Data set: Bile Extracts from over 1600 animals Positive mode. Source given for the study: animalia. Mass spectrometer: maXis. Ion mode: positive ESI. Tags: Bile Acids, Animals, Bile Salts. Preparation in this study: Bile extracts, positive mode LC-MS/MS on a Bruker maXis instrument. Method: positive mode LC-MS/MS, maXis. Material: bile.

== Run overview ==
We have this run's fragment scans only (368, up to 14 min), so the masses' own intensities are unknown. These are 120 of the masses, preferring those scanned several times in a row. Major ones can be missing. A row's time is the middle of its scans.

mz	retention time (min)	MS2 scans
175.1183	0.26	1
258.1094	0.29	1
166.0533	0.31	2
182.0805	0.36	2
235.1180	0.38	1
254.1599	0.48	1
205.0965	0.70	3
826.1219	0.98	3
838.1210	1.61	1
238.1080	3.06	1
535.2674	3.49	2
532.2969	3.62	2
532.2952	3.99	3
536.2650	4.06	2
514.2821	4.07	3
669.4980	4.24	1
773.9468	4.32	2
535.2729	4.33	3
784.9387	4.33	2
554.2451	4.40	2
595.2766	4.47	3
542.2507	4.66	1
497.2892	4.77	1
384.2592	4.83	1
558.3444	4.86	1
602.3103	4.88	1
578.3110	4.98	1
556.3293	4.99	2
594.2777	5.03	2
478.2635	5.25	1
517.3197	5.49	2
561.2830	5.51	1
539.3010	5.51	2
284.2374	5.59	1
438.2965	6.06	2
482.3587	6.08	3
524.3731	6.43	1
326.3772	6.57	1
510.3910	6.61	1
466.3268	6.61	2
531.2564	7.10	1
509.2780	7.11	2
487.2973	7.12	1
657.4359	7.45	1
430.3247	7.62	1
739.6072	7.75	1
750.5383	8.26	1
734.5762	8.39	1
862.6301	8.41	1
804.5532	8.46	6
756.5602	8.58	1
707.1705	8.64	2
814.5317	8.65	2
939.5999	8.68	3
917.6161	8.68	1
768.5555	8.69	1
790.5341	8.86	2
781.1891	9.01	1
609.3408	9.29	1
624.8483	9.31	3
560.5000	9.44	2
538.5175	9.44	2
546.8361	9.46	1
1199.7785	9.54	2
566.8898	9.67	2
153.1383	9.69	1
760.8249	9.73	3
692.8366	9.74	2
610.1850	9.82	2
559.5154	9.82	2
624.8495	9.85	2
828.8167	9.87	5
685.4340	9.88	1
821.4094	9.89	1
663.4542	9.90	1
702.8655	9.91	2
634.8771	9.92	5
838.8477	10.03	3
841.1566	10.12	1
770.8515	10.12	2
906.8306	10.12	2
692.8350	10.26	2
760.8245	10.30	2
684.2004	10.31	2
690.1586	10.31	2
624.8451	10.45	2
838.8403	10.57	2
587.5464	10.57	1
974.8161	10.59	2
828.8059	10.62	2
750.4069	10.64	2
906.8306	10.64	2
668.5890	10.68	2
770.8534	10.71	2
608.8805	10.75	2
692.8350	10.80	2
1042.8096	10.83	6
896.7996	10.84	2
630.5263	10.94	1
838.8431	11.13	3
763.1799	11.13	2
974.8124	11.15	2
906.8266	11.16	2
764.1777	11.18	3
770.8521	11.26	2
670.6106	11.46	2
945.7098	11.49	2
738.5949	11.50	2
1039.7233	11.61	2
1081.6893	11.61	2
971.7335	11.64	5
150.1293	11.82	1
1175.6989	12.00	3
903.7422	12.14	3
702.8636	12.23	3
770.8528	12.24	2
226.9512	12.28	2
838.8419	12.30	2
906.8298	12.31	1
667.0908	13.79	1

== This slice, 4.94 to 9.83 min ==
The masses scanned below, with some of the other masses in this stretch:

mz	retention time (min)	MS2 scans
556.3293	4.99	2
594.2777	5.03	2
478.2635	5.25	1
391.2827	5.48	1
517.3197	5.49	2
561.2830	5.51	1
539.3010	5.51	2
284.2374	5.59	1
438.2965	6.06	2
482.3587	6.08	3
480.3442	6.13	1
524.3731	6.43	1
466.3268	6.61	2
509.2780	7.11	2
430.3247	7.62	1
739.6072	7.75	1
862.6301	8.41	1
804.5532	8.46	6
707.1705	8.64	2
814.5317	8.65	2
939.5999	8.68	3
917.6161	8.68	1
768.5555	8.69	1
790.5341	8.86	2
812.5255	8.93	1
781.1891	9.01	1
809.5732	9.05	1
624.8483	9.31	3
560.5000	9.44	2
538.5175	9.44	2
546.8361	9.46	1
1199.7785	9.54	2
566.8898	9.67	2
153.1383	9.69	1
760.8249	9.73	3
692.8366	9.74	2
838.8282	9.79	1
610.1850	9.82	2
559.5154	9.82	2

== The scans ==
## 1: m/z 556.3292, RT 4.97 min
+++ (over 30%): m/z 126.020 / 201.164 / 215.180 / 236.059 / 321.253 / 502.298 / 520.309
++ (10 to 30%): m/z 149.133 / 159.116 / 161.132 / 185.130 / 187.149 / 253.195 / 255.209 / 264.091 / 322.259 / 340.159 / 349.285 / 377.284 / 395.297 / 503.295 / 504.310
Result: Likely formula C29H49NO7S ([M+H]+, ion C29H50NO7S+).
Structure candidates for C29H49NO7S [M+H]+, most likely first:
- 23% CC(C(=O)CCC(C)C1CCC2C3C(O)CC4CC(O)CCC4(C)C3CCC12C)C(=O)NCCS(=O)(=O)O (in silico)
- 77% other
Annotated peaks:
- 149.133 = C11H17+
- 159.116 = C12H15+
- 161.132 = C12H17+
- 201.164 = C15H21+
- 215.180 = C16H23+
- 236.059 = C8H14NO5S+
- 253.195 = C19H25+
- 255.209 = C19H27+
- 264.091 = C10H18NO5S+
- 340.159 = C17H26NO4S+
- 502.298 = C29H44NO4S+ (loss of 3 H2O)
- 520.309 = C29H46NO5S+ (loss of 2 H2O)

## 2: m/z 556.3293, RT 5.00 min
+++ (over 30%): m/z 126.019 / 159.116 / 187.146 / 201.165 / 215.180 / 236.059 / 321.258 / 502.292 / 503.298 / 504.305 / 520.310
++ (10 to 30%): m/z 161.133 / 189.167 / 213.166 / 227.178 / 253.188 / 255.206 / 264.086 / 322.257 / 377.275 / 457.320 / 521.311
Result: Ion formula C29H50NO7S+; adduct and structure open.
Annotated peaks:
- 126.019 = C5H4NO3+
- 159.116 = C12H15+
- 161.133 = C12H17+
- 189.167 = C11H25S+
- 213.166 = C13H25S+
- 215.180 = C16H23+
- 227.178 = C17H23+
- 236.059 = C8H14NO5S+
- 264.086 = C13H14NO5+
- 321.258 = C21H37S+
- 502.292 = C26H46O7S+•
- 520.310 = C29H46NO5S+ (loss of 2 H2O)

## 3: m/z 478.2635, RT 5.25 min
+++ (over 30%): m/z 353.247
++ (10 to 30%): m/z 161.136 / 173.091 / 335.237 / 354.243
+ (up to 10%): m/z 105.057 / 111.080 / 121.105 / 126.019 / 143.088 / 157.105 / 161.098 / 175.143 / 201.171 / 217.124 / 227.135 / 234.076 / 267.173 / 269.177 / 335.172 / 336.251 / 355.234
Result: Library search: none. No formula scored well. Low-mass fragments fit 173.091 C7H13N2O3+, 126.019 C5H4NO3+.

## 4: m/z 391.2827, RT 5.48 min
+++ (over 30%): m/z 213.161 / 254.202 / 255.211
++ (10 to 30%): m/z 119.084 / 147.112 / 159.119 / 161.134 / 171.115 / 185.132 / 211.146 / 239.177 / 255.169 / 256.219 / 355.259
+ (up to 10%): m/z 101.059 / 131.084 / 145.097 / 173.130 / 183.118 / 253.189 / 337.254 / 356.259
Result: Likely formula C24H38O4 ([M+H]+, ion C24H39O4+). Likely class: Steroids and steroid derivatives. This scan alone may not settle the call.
Structure candidates, most likely first:
- 14% CC(CCC(=O)O)C1CCC2C3CC(=O)C4CC(O)CCC4(C)C3CCC12C as [M+H]+
- 6% 3beta,7beta-Dihydroxychol-5-en-24-oic Acid, CC(CCC(=O)O)C1CCC2C3C(O)C=C4CC(O)CCC4(C)C3CCC12C as [M+H]+
- 4% Muricholic acid, CC(CCC(=O)O)C1CCC2C3C(O)C(O)C4CC(O)CCC4(C)C3CCC12C as [M+H-H2O]+
- 3% 12alpha-hydroxy-3-oxo-5beta-cholan-24-oate, CC(CCC(=O)O)C1CCC2C3CCC4CC(=O)CCC4(C)C3CC(O)C12C as [M+H]+
- 73% other
Annotated peaks:
- 101.059 = C5H9O2+
- 119.084 = C9H11+
- 171.115 = C13H15+
- 185.132 = C14H17+
- 211.146 = C16H19+
- 254.202 = C19H26+•
- 255.211 = C19H27+
- 256.219 = C19H28+•
- 337.254 = C24H33O+ (loss of 3 H2O)

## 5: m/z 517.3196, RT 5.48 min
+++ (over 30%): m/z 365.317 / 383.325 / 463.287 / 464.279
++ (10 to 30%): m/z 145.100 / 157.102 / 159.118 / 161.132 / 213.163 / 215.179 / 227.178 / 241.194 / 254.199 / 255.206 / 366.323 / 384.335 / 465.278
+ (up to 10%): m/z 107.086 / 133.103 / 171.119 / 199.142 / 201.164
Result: Likely formula C27H48O7S ([M+H]+, ion C27H49O7S+). Likely class: Steroids and steroid derivatives.
Structure candidates for C27H48O7S [M+H]+, most likely first:
- 13% CC(CCCC(C)C1CCC2C3C(O)CC4CC(O)CCC4(C)C3CC(O)C12C)COS(=O)(=O)O (in silico)
- 87% other
Annotated peaks:
- 107.086 = C8H11+
- 145.100 = C11H13+
- 161.132 = C12H17+
- 171.119 = C10H19S+
- 201.164 = C15H21+
- 213.163 = C16H21+
- 215.179 = C16H23+
- 227.178 = C17H23+
- 241.194 = C18H25+
- 463.287 = C27H43O4S+ (loss of 3 H2O)

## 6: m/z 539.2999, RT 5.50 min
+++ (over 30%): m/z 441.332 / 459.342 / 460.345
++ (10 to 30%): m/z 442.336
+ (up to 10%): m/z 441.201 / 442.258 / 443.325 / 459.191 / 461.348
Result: Appears at about the same time as scan 5, and the two masses fit one molecule, C27H48O7S, as [M+H]+ there and [M+Na]+ here. That would make the ion C27H48NaO7S+.
Annotated peaks:
- 441.332 = C27H46NaO3+ (loss of H2O4S)
- 459.342 = C27H48NaO4+ (loss of SO3)

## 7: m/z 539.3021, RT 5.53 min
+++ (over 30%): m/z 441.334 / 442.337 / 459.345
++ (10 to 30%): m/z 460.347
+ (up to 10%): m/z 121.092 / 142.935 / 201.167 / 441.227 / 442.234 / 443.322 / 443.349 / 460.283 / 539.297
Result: Comes out with scan 5, and together they fit one molecule, C27H48O7S, as [M+H]+ there and [M+Na]+ here. That would make the ion C27H48NaO7S+.
Annotated peaks:
- 441.334 = C27H46NaO3+ (loss of H2O4S)
- 459.345 = C27H48NaO4+ (loss of SO3)
- 539.297 = precursor

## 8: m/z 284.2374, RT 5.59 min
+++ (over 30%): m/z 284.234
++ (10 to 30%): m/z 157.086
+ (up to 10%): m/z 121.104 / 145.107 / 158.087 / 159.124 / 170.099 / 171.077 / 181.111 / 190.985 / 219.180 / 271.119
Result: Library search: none. No formula scored well.

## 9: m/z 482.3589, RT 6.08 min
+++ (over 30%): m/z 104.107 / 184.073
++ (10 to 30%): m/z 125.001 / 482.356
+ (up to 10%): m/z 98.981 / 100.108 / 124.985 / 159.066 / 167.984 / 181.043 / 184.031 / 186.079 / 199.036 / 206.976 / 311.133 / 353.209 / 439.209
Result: Probably LPC O-16:0, C24H52NO6P, as [M+H]+.
Annotated peaks:
- 104.107 = C5H14NO+
- 184.073 = C5H15NO4P+
- 199.036 = C5H12O6P+
- 482.356 = precursor

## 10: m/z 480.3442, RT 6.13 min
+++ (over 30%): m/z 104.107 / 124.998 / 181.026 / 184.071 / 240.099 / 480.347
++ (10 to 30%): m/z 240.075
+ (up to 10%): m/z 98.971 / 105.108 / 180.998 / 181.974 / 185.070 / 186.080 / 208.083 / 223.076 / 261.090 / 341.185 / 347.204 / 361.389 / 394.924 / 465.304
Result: Ion formula probably C24H51NO6P+. This scan alone may not settle the call.
Annotated peaks:
- 104.107 = C5H14NO+
- 181.026 = C5H10O5P+
- 240.099 = C8H19NO5P+
- 480.347 = precursor

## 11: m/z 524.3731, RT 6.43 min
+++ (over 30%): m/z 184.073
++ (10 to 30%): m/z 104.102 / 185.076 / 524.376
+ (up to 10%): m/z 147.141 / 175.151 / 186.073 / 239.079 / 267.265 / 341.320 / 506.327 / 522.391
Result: Ion formula C26H55NO7P+; adduct and structure open. This scan alone may not settle the call.
Annotated peaks:
- 184.073 = C5H15NO4P+
- 341.320 = C25H41+

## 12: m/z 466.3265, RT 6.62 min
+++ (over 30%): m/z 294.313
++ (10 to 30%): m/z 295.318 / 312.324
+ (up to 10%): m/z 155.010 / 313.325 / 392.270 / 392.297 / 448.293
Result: Likely formula C23H48NO6P ([M+H]+, ion C23H49NO6P+).
Structure candidates for C23H48NO6P [M+H]+, most likely first:
- 9% CCCCCCCCC=CCCCCCCCCNCCOP(=O)(O)OCC(O)CO (in silico)
- 91% other
Annotated peaks:
- 155.010 = C3H8O5P+
- 294.313 = C20H40N+
- 312.324 = C20H42NO+

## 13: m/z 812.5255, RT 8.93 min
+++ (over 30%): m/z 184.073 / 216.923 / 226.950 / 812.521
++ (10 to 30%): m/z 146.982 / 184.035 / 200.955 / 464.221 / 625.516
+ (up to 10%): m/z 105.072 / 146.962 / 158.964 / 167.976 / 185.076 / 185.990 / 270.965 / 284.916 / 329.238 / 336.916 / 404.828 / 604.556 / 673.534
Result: Ion formula probably C47H75NO8P+. This scan alone may not settle the call.
Annotated peaks:
- 184.035 = C4H11NO5P+
- 184.073 = C5H15NO4P+
- 464.221 = C24H35NO6P+
- 625.516 = C41H69O4+
- 812.521 = precursor

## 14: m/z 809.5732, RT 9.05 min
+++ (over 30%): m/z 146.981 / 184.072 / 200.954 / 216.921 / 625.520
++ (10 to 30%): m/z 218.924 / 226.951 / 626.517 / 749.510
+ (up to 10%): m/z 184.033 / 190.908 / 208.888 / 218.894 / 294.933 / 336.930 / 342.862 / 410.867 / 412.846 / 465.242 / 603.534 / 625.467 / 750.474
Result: Ion formula probably C45H82N2O8P+. This scan alone may not settle the call.
Annotated peaks:
- 184.072 = C5H15NO4P+
- 465.242 = C25H38O6P+
- 749.510 = C43H74O8P+ (loss of C2H8N2)

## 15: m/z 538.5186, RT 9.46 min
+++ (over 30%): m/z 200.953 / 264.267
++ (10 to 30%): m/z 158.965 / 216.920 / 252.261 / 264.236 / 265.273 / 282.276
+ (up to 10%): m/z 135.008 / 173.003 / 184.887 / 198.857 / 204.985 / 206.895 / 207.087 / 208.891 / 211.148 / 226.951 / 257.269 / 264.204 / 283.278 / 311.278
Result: Lipid: Cer 18:1;O2/16:0 (C34H67NO3, [M+H]+).
Annotated peaks:
- 264.267 = C18H34N+

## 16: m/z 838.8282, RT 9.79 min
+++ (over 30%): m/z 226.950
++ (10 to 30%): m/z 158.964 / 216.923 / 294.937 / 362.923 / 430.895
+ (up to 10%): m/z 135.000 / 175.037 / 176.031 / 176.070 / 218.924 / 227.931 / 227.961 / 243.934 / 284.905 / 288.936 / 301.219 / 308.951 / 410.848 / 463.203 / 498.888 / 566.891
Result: Likely salt cluster ion: C12H8O20F6Na11+. This scan alone may not settle the call.

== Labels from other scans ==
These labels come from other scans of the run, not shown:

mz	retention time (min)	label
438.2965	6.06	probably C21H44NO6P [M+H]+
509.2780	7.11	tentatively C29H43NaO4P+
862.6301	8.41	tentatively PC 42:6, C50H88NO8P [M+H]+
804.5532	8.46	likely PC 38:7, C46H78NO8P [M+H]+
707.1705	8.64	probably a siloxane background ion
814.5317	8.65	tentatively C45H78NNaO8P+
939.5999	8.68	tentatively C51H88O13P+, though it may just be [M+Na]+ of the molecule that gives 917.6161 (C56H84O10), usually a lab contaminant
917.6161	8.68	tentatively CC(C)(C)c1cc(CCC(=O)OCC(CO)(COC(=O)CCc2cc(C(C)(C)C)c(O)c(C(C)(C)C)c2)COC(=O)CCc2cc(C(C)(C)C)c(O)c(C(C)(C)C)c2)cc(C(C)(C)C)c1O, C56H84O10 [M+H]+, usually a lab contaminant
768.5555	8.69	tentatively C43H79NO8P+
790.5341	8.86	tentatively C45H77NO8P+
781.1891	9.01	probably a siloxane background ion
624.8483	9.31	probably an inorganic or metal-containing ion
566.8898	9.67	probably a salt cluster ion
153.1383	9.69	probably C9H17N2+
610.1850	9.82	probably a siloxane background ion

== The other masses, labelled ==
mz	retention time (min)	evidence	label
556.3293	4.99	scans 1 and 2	probably C29H49NO7S [M+H]+
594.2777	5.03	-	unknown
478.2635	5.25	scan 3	unknown
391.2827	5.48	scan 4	probably C24H38O4 [M+H]+
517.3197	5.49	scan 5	probably C27H48O7S [M+H]+
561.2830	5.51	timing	probably [M+2Na-H]+ of the molecule that gives 517.3197 (C27H48O7S)
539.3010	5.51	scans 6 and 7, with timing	probably [M+Na]+ of the molecule that gives 517.3197 (C27H48O7S)
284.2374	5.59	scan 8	unknown
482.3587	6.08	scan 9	likely LPC O-16:0, C24H52NO6P [M+H]+
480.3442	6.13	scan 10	tentatively C24H51NO6P+
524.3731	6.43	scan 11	probably C26H55NO7P+
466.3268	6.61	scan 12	probably C23H48NO6P [M+H]+
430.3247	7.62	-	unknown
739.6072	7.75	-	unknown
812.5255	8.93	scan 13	tentatively C47H75NO8P+
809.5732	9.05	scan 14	tentatively C45H82N2O8P+
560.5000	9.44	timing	probably [M+Na]+ of the molecule that gives 538.5175 (Cer 18:1;O2/16:0)
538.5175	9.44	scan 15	Cer 18:1;O2/16:0, C34H67NO3 [M+H]+
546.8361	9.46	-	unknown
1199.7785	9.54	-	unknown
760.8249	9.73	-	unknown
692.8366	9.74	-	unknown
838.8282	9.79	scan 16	probably a salt cluster ion
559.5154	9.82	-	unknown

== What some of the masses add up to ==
- At 5.49 min, 3 masses probably come from one molecule, C27H48O7S: 517.3197 [M+H]+, 539.3010 [M+Na]+ and 561.2830 [M+2Na-H]+.
- At 9.44 min, 2 masses probably come from one molecule, Cer 18:1;O2/16:0 (C34H67NO3): 538.5175 [M+H]+ and 560.5000 [M+Na]+.